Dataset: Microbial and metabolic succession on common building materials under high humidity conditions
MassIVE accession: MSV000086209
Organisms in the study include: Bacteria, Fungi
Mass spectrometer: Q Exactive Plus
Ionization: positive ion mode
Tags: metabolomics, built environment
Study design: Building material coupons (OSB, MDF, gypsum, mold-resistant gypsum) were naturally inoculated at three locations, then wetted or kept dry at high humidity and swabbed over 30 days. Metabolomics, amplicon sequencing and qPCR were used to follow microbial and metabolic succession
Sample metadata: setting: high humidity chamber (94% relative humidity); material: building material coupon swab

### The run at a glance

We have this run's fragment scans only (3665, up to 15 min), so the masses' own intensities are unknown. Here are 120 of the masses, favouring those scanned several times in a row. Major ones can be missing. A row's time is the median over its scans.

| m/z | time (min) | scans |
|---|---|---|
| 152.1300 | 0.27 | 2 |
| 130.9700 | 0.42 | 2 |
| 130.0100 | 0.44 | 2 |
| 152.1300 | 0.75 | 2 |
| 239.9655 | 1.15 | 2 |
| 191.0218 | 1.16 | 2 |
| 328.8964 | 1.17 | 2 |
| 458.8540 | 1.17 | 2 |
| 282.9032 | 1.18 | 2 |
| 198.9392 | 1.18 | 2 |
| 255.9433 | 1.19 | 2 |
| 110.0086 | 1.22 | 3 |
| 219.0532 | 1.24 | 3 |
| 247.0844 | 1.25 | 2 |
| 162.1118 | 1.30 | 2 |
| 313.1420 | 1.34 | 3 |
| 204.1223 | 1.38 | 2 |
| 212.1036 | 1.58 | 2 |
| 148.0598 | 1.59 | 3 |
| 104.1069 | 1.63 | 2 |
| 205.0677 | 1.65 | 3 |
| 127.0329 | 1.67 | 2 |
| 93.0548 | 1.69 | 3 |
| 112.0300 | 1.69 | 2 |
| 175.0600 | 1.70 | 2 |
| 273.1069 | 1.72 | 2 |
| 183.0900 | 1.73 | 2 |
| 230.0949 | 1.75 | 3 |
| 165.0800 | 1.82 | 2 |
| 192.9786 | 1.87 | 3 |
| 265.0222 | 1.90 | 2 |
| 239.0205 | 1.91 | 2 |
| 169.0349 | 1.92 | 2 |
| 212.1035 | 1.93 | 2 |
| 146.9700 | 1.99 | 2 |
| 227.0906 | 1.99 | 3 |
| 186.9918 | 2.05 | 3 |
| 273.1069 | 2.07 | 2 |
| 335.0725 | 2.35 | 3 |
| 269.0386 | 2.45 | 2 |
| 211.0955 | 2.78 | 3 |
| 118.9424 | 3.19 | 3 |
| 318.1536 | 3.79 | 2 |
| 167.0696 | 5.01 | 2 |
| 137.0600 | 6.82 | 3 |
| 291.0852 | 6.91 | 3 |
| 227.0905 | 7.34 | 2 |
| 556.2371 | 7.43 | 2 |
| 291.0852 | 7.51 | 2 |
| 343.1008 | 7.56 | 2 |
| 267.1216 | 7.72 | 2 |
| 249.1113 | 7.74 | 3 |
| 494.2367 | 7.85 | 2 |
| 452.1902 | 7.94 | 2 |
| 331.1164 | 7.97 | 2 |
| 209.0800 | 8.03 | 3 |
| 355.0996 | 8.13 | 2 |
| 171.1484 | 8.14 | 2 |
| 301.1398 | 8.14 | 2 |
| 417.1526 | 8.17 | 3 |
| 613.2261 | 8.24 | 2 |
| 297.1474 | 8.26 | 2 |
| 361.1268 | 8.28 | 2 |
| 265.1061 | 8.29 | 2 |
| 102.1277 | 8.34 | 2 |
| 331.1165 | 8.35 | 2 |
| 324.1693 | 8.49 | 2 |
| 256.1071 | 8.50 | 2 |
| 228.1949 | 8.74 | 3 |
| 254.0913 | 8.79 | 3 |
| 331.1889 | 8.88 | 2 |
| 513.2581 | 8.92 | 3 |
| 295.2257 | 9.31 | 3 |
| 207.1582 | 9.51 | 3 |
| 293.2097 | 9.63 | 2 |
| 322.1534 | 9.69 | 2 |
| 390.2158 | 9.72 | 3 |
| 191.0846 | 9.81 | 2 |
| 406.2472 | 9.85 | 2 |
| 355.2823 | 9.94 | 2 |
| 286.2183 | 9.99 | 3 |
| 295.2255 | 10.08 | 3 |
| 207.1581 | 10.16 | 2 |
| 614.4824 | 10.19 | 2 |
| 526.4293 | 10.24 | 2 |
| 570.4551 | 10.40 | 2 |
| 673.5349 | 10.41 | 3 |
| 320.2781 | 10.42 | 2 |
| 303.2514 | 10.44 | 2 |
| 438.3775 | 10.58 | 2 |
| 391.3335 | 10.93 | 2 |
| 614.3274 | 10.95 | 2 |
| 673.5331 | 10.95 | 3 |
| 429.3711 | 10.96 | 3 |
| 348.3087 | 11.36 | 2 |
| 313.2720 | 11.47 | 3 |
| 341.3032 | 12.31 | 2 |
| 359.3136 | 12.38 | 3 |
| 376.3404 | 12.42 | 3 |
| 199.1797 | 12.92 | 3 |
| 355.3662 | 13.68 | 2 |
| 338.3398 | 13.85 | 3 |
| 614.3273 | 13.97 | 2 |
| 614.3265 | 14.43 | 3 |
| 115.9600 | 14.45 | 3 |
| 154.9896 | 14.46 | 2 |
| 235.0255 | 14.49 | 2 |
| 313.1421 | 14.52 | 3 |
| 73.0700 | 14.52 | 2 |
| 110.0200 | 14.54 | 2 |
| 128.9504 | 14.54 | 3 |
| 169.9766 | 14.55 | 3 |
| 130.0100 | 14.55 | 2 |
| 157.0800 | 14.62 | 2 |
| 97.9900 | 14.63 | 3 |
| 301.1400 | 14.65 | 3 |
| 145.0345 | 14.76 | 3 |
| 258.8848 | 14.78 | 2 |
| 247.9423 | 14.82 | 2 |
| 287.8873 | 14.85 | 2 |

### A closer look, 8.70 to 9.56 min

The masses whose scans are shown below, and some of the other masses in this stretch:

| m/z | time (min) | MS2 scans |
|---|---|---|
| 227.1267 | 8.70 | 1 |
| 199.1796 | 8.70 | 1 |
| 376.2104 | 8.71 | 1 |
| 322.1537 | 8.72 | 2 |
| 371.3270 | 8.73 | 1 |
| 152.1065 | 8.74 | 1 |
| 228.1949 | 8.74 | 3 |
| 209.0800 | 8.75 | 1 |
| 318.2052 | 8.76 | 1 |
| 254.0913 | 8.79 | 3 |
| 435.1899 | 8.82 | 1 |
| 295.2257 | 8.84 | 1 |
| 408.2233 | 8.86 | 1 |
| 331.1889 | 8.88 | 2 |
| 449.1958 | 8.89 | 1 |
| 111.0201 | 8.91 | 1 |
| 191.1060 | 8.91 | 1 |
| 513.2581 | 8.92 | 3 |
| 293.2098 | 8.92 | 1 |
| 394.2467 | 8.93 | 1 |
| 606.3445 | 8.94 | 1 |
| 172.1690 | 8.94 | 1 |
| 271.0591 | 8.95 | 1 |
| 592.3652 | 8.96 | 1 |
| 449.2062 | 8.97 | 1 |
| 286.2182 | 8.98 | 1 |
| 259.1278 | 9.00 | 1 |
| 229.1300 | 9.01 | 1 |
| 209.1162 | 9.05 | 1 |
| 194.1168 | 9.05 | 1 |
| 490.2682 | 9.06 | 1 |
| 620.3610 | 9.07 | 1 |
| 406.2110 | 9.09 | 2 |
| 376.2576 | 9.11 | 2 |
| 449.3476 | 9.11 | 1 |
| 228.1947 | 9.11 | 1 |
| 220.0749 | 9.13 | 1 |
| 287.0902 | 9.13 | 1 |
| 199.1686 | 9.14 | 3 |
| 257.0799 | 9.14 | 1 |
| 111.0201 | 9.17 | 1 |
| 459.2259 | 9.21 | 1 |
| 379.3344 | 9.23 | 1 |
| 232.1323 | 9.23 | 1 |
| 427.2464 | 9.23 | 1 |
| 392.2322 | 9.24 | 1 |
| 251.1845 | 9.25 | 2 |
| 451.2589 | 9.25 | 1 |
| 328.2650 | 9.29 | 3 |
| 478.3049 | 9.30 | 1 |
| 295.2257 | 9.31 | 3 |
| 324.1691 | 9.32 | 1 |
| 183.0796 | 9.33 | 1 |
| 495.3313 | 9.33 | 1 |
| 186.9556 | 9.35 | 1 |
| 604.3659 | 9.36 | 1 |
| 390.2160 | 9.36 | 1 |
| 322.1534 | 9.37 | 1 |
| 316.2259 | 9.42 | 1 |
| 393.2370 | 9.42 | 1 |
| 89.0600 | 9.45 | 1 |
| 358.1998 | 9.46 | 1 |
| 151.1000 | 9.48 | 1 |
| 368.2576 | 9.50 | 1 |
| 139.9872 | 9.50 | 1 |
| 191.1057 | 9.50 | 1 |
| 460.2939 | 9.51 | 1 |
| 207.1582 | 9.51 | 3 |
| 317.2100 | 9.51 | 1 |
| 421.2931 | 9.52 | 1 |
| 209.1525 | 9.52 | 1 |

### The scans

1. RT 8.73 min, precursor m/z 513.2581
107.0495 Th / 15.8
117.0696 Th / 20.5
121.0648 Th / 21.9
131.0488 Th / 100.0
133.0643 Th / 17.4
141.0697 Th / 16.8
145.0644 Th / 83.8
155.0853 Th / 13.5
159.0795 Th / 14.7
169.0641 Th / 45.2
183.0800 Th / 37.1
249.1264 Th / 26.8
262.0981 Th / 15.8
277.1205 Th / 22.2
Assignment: Small ions: 155.0853 C12H11+, 141.0697 C11H9+, 121.0648 C8H9O+, 117.0696 C9H9+, 107.0495 C7H7O+. Ranked ion formulas (unconfirmed): C28H37N2O7+ 0.19.

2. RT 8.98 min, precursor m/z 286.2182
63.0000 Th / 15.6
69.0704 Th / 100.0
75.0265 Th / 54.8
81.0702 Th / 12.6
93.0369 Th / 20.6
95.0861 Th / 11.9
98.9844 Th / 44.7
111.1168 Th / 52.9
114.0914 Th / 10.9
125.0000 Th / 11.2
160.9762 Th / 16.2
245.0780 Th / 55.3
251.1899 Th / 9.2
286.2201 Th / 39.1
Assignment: Small ions: 114.0914 C6H12NO+, 111.1168 C8H15+, 95.0861 C7H11+, 81.0702 C6H9+, 69.0704 C5H9+.

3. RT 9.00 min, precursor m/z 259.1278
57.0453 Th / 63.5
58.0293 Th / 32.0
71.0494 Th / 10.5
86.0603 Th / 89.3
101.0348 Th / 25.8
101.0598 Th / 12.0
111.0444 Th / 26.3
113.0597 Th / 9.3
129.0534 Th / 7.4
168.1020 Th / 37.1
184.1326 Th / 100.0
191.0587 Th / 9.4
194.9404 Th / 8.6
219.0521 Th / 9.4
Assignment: Ion formula probably C11H19N2O5+. Likely class: Carboxylic acids and derivatives.
Annotated peaks:
  57.0453: C2H5N2+
  58.0293: C2H4NO+
  71.0494: C4H7O+
  86.0603: C4H8NO+
  101.0348: C3H5N2O2+
  101.0598: C5H9O2+
  111.0444: C6H7O2+
  113.0597: C6H9O2+
  129.0534: C6H9O3+
  168.1020: C9H14NO2+ (loss of C2H5NO3)
  184.1326: C10H18NO2+ (loss of CHNO3)

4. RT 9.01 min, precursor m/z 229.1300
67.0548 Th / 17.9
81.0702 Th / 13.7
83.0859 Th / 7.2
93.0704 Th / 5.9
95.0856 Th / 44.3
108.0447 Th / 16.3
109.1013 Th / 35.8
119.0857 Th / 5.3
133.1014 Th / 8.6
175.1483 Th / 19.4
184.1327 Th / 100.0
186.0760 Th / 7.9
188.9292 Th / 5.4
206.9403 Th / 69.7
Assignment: Small ions: 133.1014 C10H13+, 119.0857 C9H11+, 109.1013 C8H13+, 108.0447 C6H6NO+, 95.0856 C7H11+, 93.0704 C7H9+, 83.0859 C6H11+, 81.0702 C6H9+, 67.0548 C5H7+.

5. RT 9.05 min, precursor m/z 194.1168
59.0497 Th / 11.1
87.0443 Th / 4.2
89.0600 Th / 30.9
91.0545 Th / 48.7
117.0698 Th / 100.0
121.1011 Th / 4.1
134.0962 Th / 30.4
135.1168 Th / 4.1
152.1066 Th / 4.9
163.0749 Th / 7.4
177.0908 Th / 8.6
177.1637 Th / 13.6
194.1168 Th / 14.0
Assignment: Ion C11H16NO2+, likely [M+H]+ of C11H15NO2; structure open.
Structure candidates for C11H15NO2 [M+H]+, most likely first:
  (2-amino-3-phenylpropyl) acetate, CC(=O)OCC(N)Cc1ccccc1 (in silico), p=14%
  something else, p=86%
Annotated peaks:
  59.0497: C3H7O+
  87.0443: C4H7O2+
  91.0545: C7H7+
  117.0698: C9H9+ (loss of C2H7NO2)
  121.1011: C9H13+ (loss of C2H3NO2)
  134.0962: C9H12N+ (loss of C2H4O2)
  135.1168: C10H15+ (loss of CHNO2)
  152.1066: C9H14NO+ (loss of C2H2O)
  163.0749: C10H11O2+ (loss of CH5N)
  177.0908: C11H13O2+ (loss of NH3)
  194.1168: C11H16NO2+ precursor

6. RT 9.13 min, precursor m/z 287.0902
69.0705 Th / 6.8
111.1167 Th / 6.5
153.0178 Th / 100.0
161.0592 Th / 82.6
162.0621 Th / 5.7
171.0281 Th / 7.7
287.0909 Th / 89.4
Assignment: Putatively isosakuranetin (C16H14O5, [M+H]+): COc1ccc(C2CC(=O)c3c(O)cc(O)cc3O2)cc1. Belongs to Phenylpropanoids and polyketides / Flavonoids.
Annotated peaks:
  153.0178: C7H5O4+
  161.0592: C10H9O2+
  171.0281: C7H7O5+
  287.0909: C16H15O5+ precursor

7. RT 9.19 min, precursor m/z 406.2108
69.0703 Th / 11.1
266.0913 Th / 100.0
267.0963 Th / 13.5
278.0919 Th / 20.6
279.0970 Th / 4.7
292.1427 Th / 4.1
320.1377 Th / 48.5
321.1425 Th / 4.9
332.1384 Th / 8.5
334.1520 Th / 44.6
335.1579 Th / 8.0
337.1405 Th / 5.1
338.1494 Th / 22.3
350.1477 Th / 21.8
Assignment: Ion C24H28N3O3+, likely [M+H]+ of C24H27N3O3; structure open. Likely class: Indoles and derivatives.
Structure candidates for C24H27N3O3 [M+H]+, most likely first:
  C=CC(C)(C)c1[nH]c2ccc(CC3OC3(C)C)cc2c1C=c1[nH]c(=O)c(=C)[nH]c1=O, p=8%
  C=CC(C)(C)c1[nH]c2ccc(CC(O)C(=C)C)cc2c1C=c1[nH]c(=O)c(=C)[nH]c1=O (in silico), p=4%
  something else, p=88%
Annotated peaks:
  69.0703: C5H9+
  266.0913: C15H12N3O2+
  278.0919: C16H12N3O2+
  292.1427: C18H18N3O+
  320.1377: C19H18N3O2+ (loss of C5H10O)
  332.1384: C20H18N3O2+ (loss of C4H10O)
  338.1494: C19H20N3O3+ (loss of C5H8)
  350.1477: C20H20N3O3+ (loss of C4H8)

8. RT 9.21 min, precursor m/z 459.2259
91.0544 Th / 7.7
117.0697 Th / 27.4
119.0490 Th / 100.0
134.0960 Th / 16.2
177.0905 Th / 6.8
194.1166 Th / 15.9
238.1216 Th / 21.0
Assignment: Ion formula C28H31N2O4+; adduct and structure open. Likely class: Carboxylic acids and derivatives.
Annotated peaks:
  91.0544: C7H7+
  117.0697: C9H9+
  119.0490: C8H7O+
  134.0960: C9H12N+
  177.0905: C11H13O2+
  194.1166: C11H16NO2+
  238.1216: C16H16NO+

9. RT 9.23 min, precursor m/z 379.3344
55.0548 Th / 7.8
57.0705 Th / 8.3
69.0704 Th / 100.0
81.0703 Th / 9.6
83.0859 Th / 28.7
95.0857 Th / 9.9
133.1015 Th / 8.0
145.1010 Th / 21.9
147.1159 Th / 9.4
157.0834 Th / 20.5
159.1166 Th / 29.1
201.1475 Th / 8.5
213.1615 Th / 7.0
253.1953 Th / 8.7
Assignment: Ion formula C28H43+; adduct and structure open. Likely class: Steroids and steroid derivatives.
Structure candidates, most likely first:
  Ergosterol, CC(C)C(C)C=CC(C)C1CCC2C3=CC=C4CC(O)CCC4(C)C3CCC21C as [M+H-H2O]+, p=26%
  CC(C)C(C)C=CC(C)C1CCC2C3C(O)C=C4CC(O)CCC4(C)C3CCC12C as [M+H-2H2O]+, p=8%
  CC1=C(C=CC2=CCCC3(C)C2CCC3C(C)C=CC(C)C(C)C)CC(O)CC1 as [M+H-H2O]+, p=4%
  ergosta-7,22-diene-3beta,6beta-diol, CC(C)C(C)C=CC(C)C1CCC2C3=CC(O)C4CC(O)CCC4(C)C3CCC21C as [M+H-2H2O]+, p=3%
  something else, p=59%
Annotated peaks:
  55.0548: C4H7+
  57.0705: C4H9+
  69.0704: C5H9+
  81.0703: C6H9+
  83.0859: C6H11+
  95.0857: C7H11+
  133.1015: C10H13+
  145.1010: C11H13+
  147.1159: C11H15+
  159.1166: C12H15+
  253.1953: C19H25+

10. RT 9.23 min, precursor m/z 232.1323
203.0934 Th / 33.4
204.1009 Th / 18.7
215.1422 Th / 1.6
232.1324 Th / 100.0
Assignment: Ion C14H18NO2+, likely [M+H]+ of C14H17NO2; structure open.
Structure candidates for C14H17NO2 [M+H]+, most likely first:
  7-Diethylamino-4-methylcoumarin, CCN(CC)c1ccc2c(C)cc(=O)oc2c1, p=29%
  something else, p=71%
Annotated peaks:
  203.0934: C12H13NO2+•
  204.1009: C12H14NO2+ (loss of C2H4)
  232.1324: C14H18NO2+ precursor

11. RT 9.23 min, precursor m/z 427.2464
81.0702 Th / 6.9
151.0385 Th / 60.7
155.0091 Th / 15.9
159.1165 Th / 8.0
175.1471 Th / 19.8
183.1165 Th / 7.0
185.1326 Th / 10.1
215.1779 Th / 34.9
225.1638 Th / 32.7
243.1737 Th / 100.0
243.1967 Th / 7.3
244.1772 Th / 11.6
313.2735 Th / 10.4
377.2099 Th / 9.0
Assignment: Ion formula C26H35O5+; adduct and structure open.
Annotated peaks:
  81.0702: C6H9+
  151.0385: C8H7O3+
  159.1165: C12H15+
  175.1471: C13H19+
  183.1165: C14H15+
  185.1326: C14H17+
  215.1779: C16H23+
  225.1638: C17H21+
  243.1737: C17H23O+
  377.2099: C25H29O3+

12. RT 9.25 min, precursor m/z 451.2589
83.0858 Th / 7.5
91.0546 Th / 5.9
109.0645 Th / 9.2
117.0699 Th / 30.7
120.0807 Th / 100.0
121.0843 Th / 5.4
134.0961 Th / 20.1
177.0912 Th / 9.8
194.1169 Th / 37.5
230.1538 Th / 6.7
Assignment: Small ions: 134.0961 C9H12N+, 120.0807 C8H10N+, 117.0699 C9H9+, 91.0546 C7H7+, 83.0858 C6H11+.

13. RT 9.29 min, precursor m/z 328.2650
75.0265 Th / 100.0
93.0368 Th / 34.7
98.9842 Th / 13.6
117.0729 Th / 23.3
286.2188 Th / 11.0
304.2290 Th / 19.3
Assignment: Neutral losses: C3H6 to 286.2188. Ranked ion formulas (unconfirmed): C19H38NOS+ 0.30.

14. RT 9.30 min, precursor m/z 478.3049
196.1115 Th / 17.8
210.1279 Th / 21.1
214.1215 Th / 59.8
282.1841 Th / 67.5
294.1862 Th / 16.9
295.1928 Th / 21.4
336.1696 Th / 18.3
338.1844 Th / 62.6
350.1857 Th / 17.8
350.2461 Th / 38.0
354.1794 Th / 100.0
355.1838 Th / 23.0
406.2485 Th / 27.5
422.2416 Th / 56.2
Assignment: [M+H]+ of C29H39N3O3; a weak lead is 29-hydroxyechinulin, C=CC(C)(C)c1[nH]c2c(CC=C(C)CO)cc(CC=C(C)C)cc2c1CC1NC(=O)C(C)NC1=O or something close to it.
Annotated peaks:
  196.1115: C14H14N+
  210.1279: C15H16N+
  214.1215: C14H16NO+
  282.1841: C19H24NO+
  294.1862: C20H24NO+
  295.1928: C20H25NO+•
  336.1696: C20H22N3O2+
  338.1844: C20H24N3O2+
  350.1857: C21H24N3O2+
  350.2461: C24H32NO+
  354.1794: C20H24N3O3+
  406.2485: C25H32N3O2+ (loss of C4H8O)
  422.2416: C25H32N3O3+ (loss of C4H8)

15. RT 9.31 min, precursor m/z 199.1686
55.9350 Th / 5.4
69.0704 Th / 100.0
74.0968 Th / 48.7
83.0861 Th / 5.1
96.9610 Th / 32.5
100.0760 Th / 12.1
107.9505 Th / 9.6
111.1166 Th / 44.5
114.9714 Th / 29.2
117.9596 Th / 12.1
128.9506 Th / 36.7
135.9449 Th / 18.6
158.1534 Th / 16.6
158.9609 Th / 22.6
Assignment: Ion formula C12H23O2+; adduct and structure open. Some main peaks are unassigned, so the spectrum may be mixed.

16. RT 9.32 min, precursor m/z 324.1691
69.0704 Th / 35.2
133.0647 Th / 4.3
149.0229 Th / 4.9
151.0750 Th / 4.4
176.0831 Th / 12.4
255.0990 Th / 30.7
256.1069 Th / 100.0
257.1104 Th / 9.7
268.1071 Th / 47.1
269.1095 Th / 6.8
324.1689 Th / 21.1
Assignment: [M+H]+ of C19H21N3O2, probably neoechinulin A, C=CC(C)(C)c1[nH]c2ccccc2c1C=C1NC(=O)C(C)NC1=O. Likely class: Carboxylic acids and derivatives.
Structure candidates for C19H21N3O2 [M+H]+, most likely first:
  neoechinulin A, C=CC(C)(C)c1[nH]c2ccccc2c1C=C1NC(=O)C(C)NC1=O, p=90%
  something else, p=10%
Annotated peaks:
  69.0704: C5H9+ (piece *C(C)(C)C=C)
  133.0647: C9H9O+
  151.0750: C9H11O2+
  176.0831: C11H12O2+•
  255.0990: C14H13N3O2+•
  256.1069: C14H14N3O2+ (piece *c1[nH]c2ccccc2c1C=C1NC(=O)C(C)NC1=O)
  268.1071: C15H14N3O2+ (loss of C4H8)
  324.1689: C19H22N3O2+ precursor

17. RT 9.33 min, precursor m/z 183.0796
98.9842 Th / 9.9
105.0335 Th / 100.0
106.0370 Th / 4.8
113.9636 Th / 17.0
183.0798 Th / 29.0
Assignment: [M+H]+ of C13H10O, probably Benzophenone, O=C(c1ccccc1)c1ccccc1. Likely class: Benzene and substituted derivatives.
Structure candidates for C13H10O [M+H]+, most likely first:
  Benzophenone, O=C(c1ccccc1)c1ccccc1, p=80%
  1-phenylhepta-3,5-diyn-1-one, CC#CC#CCC(=O)c1ccccc1, p=4%
  something else, p=16%
Annotated peaks:
  105.0335: C7H5O+ benzoyl
  183.0798: C13H11O+ precursor

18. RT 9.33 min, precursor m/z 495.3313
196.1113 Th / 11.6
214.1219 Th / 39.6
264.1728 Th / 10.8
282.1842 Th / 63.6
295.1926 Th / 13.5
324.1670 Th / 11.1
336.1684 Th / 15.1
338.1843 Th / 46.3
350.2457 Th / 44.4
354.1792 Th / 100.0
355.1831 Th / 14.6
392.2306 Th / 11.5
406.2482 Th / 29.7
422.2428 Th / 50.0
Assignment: Elutes with scan 14, and together they fit one molecule, C29H39N3O3, as [M+H]+ there and [M+NH4]+ here. [M+NH4]+ of C29H39N3O3; a weak lead is 29-hydroxyechinulin, C=CC(C)(C)c1[nH]c2c(CC=C(C)CO)cc(CC=C(C)C)cc2c1CC1NC(=O)C(C)NC1=O or something close to it.
Structure candidates for C29H39N3O3 [M+NH4]+, most likely first:
  29-hydroxyechinulin, C=CC(C)(C)c1[nH]c2c(CC=C(C)CO)cc(CC=C(C)C)cc2c1CC1NC(=O)C(C)NC1=O, p=11%
  something else, p=89%
Annotated peaks:
  196.1113: C14H14N+
  214.1219: C14H16NO+
  264.1728: C19H22N+
  282.1842: C19H24NO+
  336.1684: C20H22N3O2+
  338.1843: C20H24N3O2+
  354.1792: C20H24N3O3+
  392.2306: C24H30N3O2+
  406.2482: C25H32N3O2+ (loss of C4H11NO)
  422.2428: C25H32N3O3+ (loss of C4H11N)

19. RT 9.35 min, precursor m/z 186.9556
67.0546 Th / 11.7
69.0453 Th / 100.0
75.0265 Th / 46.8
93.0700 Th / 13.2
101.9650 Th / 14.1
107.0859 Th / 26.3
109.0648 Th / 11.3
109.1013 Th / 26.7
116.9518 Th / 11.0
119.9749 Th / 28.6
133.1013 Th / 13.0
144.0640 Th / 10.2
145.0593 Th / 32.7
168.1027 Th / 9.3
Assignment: Reads as inorganic or metal-containing ion. A better scan would help confirm this.

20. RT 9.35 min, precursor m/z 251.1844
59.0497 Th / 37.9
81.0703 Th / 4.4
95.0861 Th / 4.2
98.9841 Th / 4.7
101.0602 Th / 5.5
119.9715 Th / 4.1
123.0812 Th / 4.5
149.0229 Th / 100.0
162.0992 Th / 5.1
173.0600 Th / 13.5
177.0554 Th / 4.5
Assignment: Small ions: 59.0497 C3H7O+.

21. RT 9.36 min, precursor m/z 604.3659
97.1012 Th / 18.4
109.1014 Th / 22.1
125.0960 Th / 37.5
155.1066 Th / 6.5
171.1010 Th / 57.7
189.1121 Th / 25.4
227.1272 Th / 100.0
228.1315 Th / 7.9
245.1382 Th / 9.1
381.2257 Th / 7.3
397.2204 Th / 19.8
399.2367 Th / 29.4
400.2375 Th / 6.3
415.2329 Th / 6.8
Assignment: Ion formula probably C30H54NO11+.
Annotated peaks:
  97.1012: C7H13+
  109.1014: C8H13+
  125.0960: C8H13O+
  155.1066: C9H15O2+
  171.1010: C9H15O3+
  189.1121: C9H17O4+
  227.1272: C12H19O4+
  245.1382: C12H21O5+
  381.2257: C21H33O6+
  397.2204: C21H33O7+
  399.2367: C21H35O7+
  415.2329: C21H35O8+

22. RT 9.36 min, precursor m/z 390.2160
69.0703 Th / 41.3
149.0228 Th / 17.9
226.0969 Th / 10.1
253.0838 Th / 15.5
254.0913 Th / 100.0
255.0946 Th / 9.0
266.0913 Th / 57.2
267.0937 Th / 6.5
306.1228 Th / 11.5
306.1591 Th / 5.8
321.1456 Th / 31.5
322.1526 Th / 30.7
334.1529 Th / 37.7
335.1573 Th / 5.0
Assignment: Ion C24H28N3O2+, likely [M+H]+ of C24H27N3O2; structure open. Likely class: Indoles and derivatives.
Structure candidates for C24H27N3O2 [M+H]+, most likely first:
  C=CC(C)(C)c1[nH]c2ccc(CC=C(C)C)cc2c1C=c1nc(O)c(=C)[nH]c1=O, p=8%
  C=CC(C)(C)c1[nH]c2c(CC=C(C)C)cccc2c1C=c1nc(O)c(=C)[nH]c1=O, p=6%
  C=CC(C)(C)c1[nH]c2cc(CC=C(C)C)ccc2c1C=c1nc(O)c(=C)nc1O, p=6%
  something else, p=80%
Annotated peaks:
  69.0703: C5H9+
  226.0969: C13H12N3O+
  253.0838: C14H11N3O2+•
  254.0913: C14H12N3O2+
  266.0913: C15H12N3O2+
  306.1228: C18H16N3O2+ (loss of C6H12)
  306.1591: C19H20N3O+ (loss of C5H8O)
  321.1456: C19H19N3O2+•
  322.1526: C19H20N3O2+ (loss of C5H8)
  334.1529: C20H20N3O2+ (loss of C4H8)

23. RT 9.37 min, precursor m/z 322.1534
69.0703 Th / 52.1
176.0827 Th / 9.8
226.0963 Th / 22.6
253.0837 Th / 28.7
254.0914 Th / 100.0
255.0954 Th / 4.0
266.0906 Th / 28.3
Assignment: Tentatively C=CC(C)(C)c1[nH]c2ccccc2c1C=c1nc(O)c(=C)[nH]c1=O (C19H19N3O2, [M+H]+). Likely class: Indoles and derivatives.
Structure candidates for C19H19N3O2 [M+H]+, most likely first:
  C=CC(C)(C)c1[nH]c2ccccc2c1C=c1nc(O)c(=C)[nH]c1=O, p=68%
  something else, p=32%
Annotated peaks:
  69.0703: C5H9+
  226.0963: C13H12N3O+ (loss of C6H8O)
  253.0837: C14H11N3O2+•
  254.0914: C14H12N3O2+ (loss of C5H8)
  266.0906: C15H12N3O2+ (loss of C4H8)

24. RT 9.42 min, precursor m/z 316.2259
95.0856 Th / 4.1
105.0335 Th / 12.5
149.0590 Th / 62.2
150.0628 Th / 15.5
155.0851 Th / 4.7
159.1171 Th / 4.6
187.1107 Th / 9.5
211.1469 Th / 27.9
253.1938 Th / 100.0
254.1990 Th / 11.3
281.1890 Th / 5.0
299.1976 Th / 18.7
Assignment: Ion formula C20H30NO2+; adduct and structure open.
Annotated peaks:
  95.0856: C7H11+
  105.0335: C7H5O+
  149.0590: C9H9O2+
  155.0851: C12H11+
  159.1171: C12H15+
  187.1107: C13H15O+
  211.1469: C16H19+
  253.1938: C19H25+ (loss of CH5NO2)
  281.1890: C20H25O+ (loss of H2O + NH3)

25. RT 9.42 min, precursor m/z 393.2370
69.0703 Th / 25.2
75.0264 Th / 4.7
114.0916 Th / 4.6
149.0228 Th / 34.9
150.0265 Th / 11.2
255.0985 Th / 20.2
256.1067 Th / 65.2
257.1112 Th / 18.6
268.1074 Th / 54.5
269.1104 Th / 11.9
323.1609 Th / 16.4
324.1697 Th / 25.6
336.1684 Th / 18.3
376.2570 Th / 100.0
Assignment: Ion formula probably C19H38O6P+. A better scan would help confirm this.
Structure candidates for C19H37O6P [M+H]+, most likely first:
  CPA(16:0/0:0), CCCCCCCCCCCCCCCC(=O)OCC1COP(=O)(O)O1, p=33%
  something else, p=67%
Annotated peaks:
  69.0703: C5H9+
  149.0228: C8H5O3+
  255.0985: C9H20O6P+
  323.1609: C14H28O6P+ (loss of C5H10)

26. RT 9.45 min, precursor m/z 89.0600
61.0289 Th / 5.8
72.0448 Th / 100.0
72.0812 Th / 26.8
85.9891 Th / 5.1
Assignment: Ion formula probably C4H9O2+. A better scan would help confirm this. Some main peaks are unassigned, so the spectrum may be mixed.

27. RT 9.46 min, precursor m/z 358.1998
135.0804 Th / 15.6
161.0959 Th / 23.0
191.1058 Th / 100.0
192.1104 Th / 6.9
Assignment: Best structure, with high confidence: Bisphenol A diglycidyl ether, CC(C)(c1ccc(OCC2CO2)cc1)c1ccc(OCC2CO2)cc1 (C21H24O4, [M+NH4]+). Likely class: Benzene and substituted derivatives.
Structure candidates for C21H24O4 [M+NH4]+, most likely first:
  Bisphenol A diglycidyl ether, CC(C)(c1ccc(OCC2CO2)cc1)c1ccc(OCC2CO2)cc1, p=90%
  something else, p=10%
Annotated peaks:
  135.0804: C9H11O+
  161.0959: C11H13O+
  191.1058: C12H15O2+ (piece *C(C)(C)c1ccc(OCC2CO2)cc1)

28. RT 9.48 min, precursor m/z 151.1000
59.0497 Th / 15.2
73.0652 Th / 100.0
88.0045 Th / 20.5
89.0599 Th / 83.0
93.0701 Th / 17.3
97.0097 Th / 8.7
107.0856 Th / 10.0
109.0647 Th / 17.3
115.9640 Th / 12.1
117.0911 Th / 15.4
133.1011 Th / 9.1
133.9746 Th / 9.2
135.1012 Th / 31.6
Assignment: Small ions: 107.0856 C8H11+, 93.0701 C7H9+.

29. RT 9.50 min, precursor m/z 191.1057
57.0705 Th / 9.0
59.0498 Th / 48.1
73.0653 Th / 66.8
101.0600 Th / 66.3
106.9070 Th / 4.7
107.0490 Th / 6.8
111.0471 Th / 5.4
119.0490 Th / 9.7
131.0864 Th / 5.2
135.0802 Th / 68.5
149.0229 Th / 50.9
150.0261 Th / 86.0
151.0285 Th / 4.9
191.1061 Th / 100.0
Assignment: Ion formula probably C12H15O2+. Possibly formed in the source.
Annotated peaks:
  57.0705: C4H9+
  59.0498: C3H7O+
  73.0653: C4H9O+
  101.0600: C5H9O2+ (loss of C7H6)
  107.0490: C7H7O+ (loss of C5H8O)
  119.0490: C8H7O+ (loss of C4H8O)
  135.0802: C9H11O+ (loss of C3H4O)
  191.1061: C12H15O2+ precursor

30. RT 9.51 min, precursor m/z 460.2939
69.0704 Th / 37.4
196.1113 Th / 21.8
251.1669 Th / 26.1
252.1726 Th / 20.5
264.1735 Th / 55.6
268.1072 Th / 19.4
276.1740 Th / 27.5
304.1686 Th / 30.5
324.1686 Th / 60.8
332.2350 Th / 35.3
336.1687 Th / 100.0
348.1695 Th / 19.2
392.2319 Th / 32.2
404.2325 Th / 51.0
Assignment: Ion C29H38N3O2+, likely [M+H]+ of C29H37N3O2; structure open.
Structure candidates for C29H37N3O2 [M+H]+, most likely first:
  Cristatin A, C=CC(C)(C)c1[nH]c2c(CC=C(C)C)c(CC=C(C)C)ccc2c1C=C1NC(=O)C(C)NC1=O, p=14%
  C=CC(C)(C)c1[nH]c2c(C=CC(=C)C)cc(CC=C(C)C)cc2c1CC1N=C(O)C(C)N=C1O (in silico), p=10%
  something else, p=76%
Annotated peaks:
  69.0704: C5H9+
  196.1113: C14H14N+
  251.1669: C18H21N+•
  264.1735: C19H22N+
  268.1072: C15H14N3O2+
  276.1740: C20H22N+
  304.1686: C21H22NO+
  324.1686: C19H22N3O2+
  332.2350: C24H30N+
  336.1687: C20H22N3O2+
  348.1695: C21H22N3O2+
  392.2319: C24H30N3O2+ (loss of C5H8)
  404.2325: C25H30N3O2+ (loss of C4H8)

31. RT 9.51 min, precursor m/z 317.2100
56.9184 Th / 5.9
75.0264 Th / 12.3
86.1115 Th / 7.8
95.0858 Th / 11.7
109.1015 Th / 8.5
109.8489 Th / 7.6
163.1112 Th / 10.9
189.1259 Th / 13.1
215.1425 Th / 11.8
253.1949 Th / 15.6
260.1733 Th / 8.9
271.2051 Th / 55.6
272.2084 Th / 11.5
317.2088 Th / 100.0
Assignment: Ion C20H29O3+, likely [M+H]+ of C20H28O3; structure open.
Annotated peaks:
  95.0858: C7H11+
  109.1015: C8H13+
  163.1112: C11H15O+
  189.1259: C13H17O+
  215.1425: C15H19O+
  253.1949: C19H25+ (loss of CH2O2 + H2O)
  271.2051: C19H27O+ (loss of CH2O2)
  317.2088: C20H29O3+ precursor

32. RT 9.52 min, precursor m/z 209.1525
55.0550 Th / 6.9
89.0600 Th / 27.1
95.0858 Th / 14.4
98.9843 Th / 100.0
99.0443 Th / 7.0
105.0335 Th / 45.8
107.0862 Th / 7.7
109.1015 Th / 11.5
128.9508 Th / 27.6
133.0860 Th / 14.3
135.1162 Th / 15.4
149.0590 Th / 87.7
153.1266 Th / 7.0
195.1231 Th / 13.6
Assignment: Ion formula probably C13H21O2+. A better scan would help confirm this. Some main peaks are unassigned, so the spectrum may be mixed.

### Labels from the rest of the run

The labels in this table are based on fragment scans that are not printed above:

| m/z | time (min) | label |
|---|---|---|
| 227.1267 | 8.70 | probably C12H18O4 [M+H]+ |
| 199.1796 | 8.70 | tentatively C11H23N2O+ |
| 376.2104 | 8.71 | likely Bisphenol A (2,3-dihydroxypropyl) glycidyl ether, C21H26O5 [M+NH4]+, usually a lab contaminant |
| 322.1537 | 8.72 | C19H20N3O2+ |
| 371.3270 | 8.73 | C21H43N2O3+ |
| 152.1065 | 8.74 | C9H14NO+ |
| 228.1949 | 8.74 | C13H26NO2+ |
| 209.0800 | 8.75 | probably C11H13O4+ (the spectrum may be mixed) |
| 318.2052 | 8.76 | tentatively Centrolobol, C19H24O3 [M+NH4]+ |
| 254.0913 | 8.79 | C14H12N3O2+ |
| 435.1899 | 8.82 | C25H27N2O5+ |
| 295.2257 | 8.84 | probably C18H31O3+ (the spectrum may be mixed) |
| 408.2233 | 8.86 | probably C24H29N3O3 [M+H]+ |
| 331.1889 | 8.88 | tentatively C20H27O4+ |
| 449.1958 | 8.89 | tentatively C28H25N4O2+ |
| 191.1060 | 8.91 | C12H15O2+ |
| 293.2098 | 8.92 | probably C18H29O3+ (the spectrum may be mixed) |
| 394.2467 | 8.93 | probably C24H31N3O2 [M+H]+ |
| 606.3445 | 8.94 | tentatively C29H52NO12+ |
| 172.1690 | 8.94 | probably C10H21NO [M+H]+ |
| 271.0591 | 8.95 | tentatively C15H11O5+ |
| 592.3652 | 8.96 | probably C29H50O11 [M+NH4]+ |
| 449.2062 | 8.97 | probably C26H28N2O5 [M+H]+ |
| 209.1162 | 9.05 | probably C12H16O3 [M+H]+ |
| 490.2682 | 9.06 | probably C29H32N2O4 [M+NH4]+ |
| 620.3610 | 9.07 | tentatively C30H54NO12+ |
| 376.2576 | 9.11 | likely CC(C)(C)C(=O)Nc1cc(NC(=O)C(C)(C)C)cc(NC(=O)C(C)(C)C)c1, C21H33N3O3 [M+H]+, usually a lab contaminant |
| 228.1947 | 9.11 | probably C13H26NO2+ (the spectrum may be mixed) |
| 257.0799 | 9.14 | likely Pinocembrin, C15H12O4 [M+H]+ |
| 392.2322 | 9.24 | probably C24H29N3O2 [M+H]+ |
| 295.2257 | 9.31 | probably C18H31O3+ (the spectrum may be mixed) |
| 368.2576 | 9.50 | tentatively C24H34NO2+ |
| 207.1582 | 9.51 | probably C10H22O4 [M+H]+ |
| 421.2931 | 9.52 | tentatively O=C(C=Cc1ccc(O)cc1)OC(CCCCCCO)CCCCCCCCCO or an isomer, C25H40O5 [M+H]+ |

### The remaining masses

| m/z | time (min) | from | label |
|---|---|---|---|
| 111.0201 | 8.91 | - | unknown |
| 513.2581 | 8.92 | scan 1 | unknown |
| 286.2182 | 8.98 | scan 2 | unknown |
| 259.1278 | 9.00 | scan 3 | tentatively C11H19N2O5+ |
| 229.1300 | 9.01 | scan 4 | unknown |
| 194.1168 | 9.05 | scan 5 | probably C11H15NO2 [M+H]+ |
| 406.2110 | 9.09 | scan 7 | probably C24H27N3O3 [M+H]+ |
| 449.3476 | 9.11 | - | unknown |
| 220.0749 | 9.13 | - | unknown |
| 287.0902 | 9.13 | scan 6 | putatively isosakuranetin, C16H14O5 [M+H]+ |
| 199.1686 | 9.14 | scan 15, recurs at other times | probably C12H23O2+ (the spectrum may be mixed) (perhaps background, or a peak's tail) |
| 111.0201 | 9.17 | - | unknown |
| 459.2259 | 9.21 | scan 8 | C28H31N2O4+ |
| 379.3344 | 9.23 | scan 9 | C28H43+ |
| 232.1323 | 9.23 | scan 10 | probably C14H17NO2 [M+H]+ |
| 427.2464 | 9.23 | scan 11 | C26H35O5+ |
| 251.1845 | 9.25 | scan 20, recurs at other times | unknown (perhaps background, or a peak's tail) |
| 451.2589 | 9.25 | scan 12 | unknown |
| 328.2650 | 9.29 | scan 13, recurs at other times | unknown (perhaps background, or a peak's tail) |
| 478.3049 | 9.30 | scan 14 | tentatively 29-hydroxyechinulin or an isomer, C29H39N3O3 [M+H]+ |
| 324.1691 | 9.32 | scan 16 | likely neoechinulin A, C19H21N3O2 [M+H]+ |
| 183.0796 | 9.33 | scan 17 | likely Benzophenone, C13H10O [M+H]+, usually a lab contaminant |
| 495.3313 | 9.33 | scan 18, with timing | probably [M+NH4]+ of the molecule that gives 478.3049 (tentatively 29-hydroxyechinulin or an isomer) |
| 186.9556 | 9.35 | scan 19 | probably an inorganic or metal-containing ion |
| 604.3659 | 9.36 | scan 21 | tentatively C30H54NO11+ |
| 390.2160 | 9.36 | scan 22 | probably C24H27N3O2 [M+H]+ |
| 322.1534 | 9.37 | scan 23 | tentatively C=CC(C)(C)c1[nH]c2ccccc2c1C=c1nc(O)c(=C)[nH]c1=O, C19H19N3O2 [M+H]+ |
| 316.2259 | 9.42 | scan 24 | C20H30NO2+ |
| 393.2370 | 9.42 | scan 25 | tentatively C19H38O6P+ |
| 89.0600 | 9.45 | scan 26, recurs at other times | tentatively C4H9O2+ (the spectrum may be mixed) (perhaps background, or a peak's tail) |
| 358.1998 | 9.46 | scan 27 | Bisphenol A diglycidyl ether, C21H24O4 [M+NH4]+, usually a lab contaminant |
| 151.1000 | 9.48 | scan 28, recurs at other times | unknown (perhaps background, or a peak's tail) |
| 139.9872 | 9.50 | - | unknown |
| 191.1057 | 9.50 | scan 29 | tentatively C12H15O2+ |
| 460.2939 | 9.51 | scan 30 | probably C29H37N3O2 [M+H]+ |
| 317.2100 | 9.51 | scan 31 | probably C20H28O3 [M+H]+ |
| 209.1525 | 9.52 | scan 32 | tentatively C13H21O2+ (the spectrum may be mixed) |

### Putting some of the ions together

- At 9.30 min, 2 masses probably come from one molecule, tentatively 29-hydroxyechinulin or an isomer (C29H39N3O3): 478.3049 [M+H]+ and 495.3313 [M+NH4]+.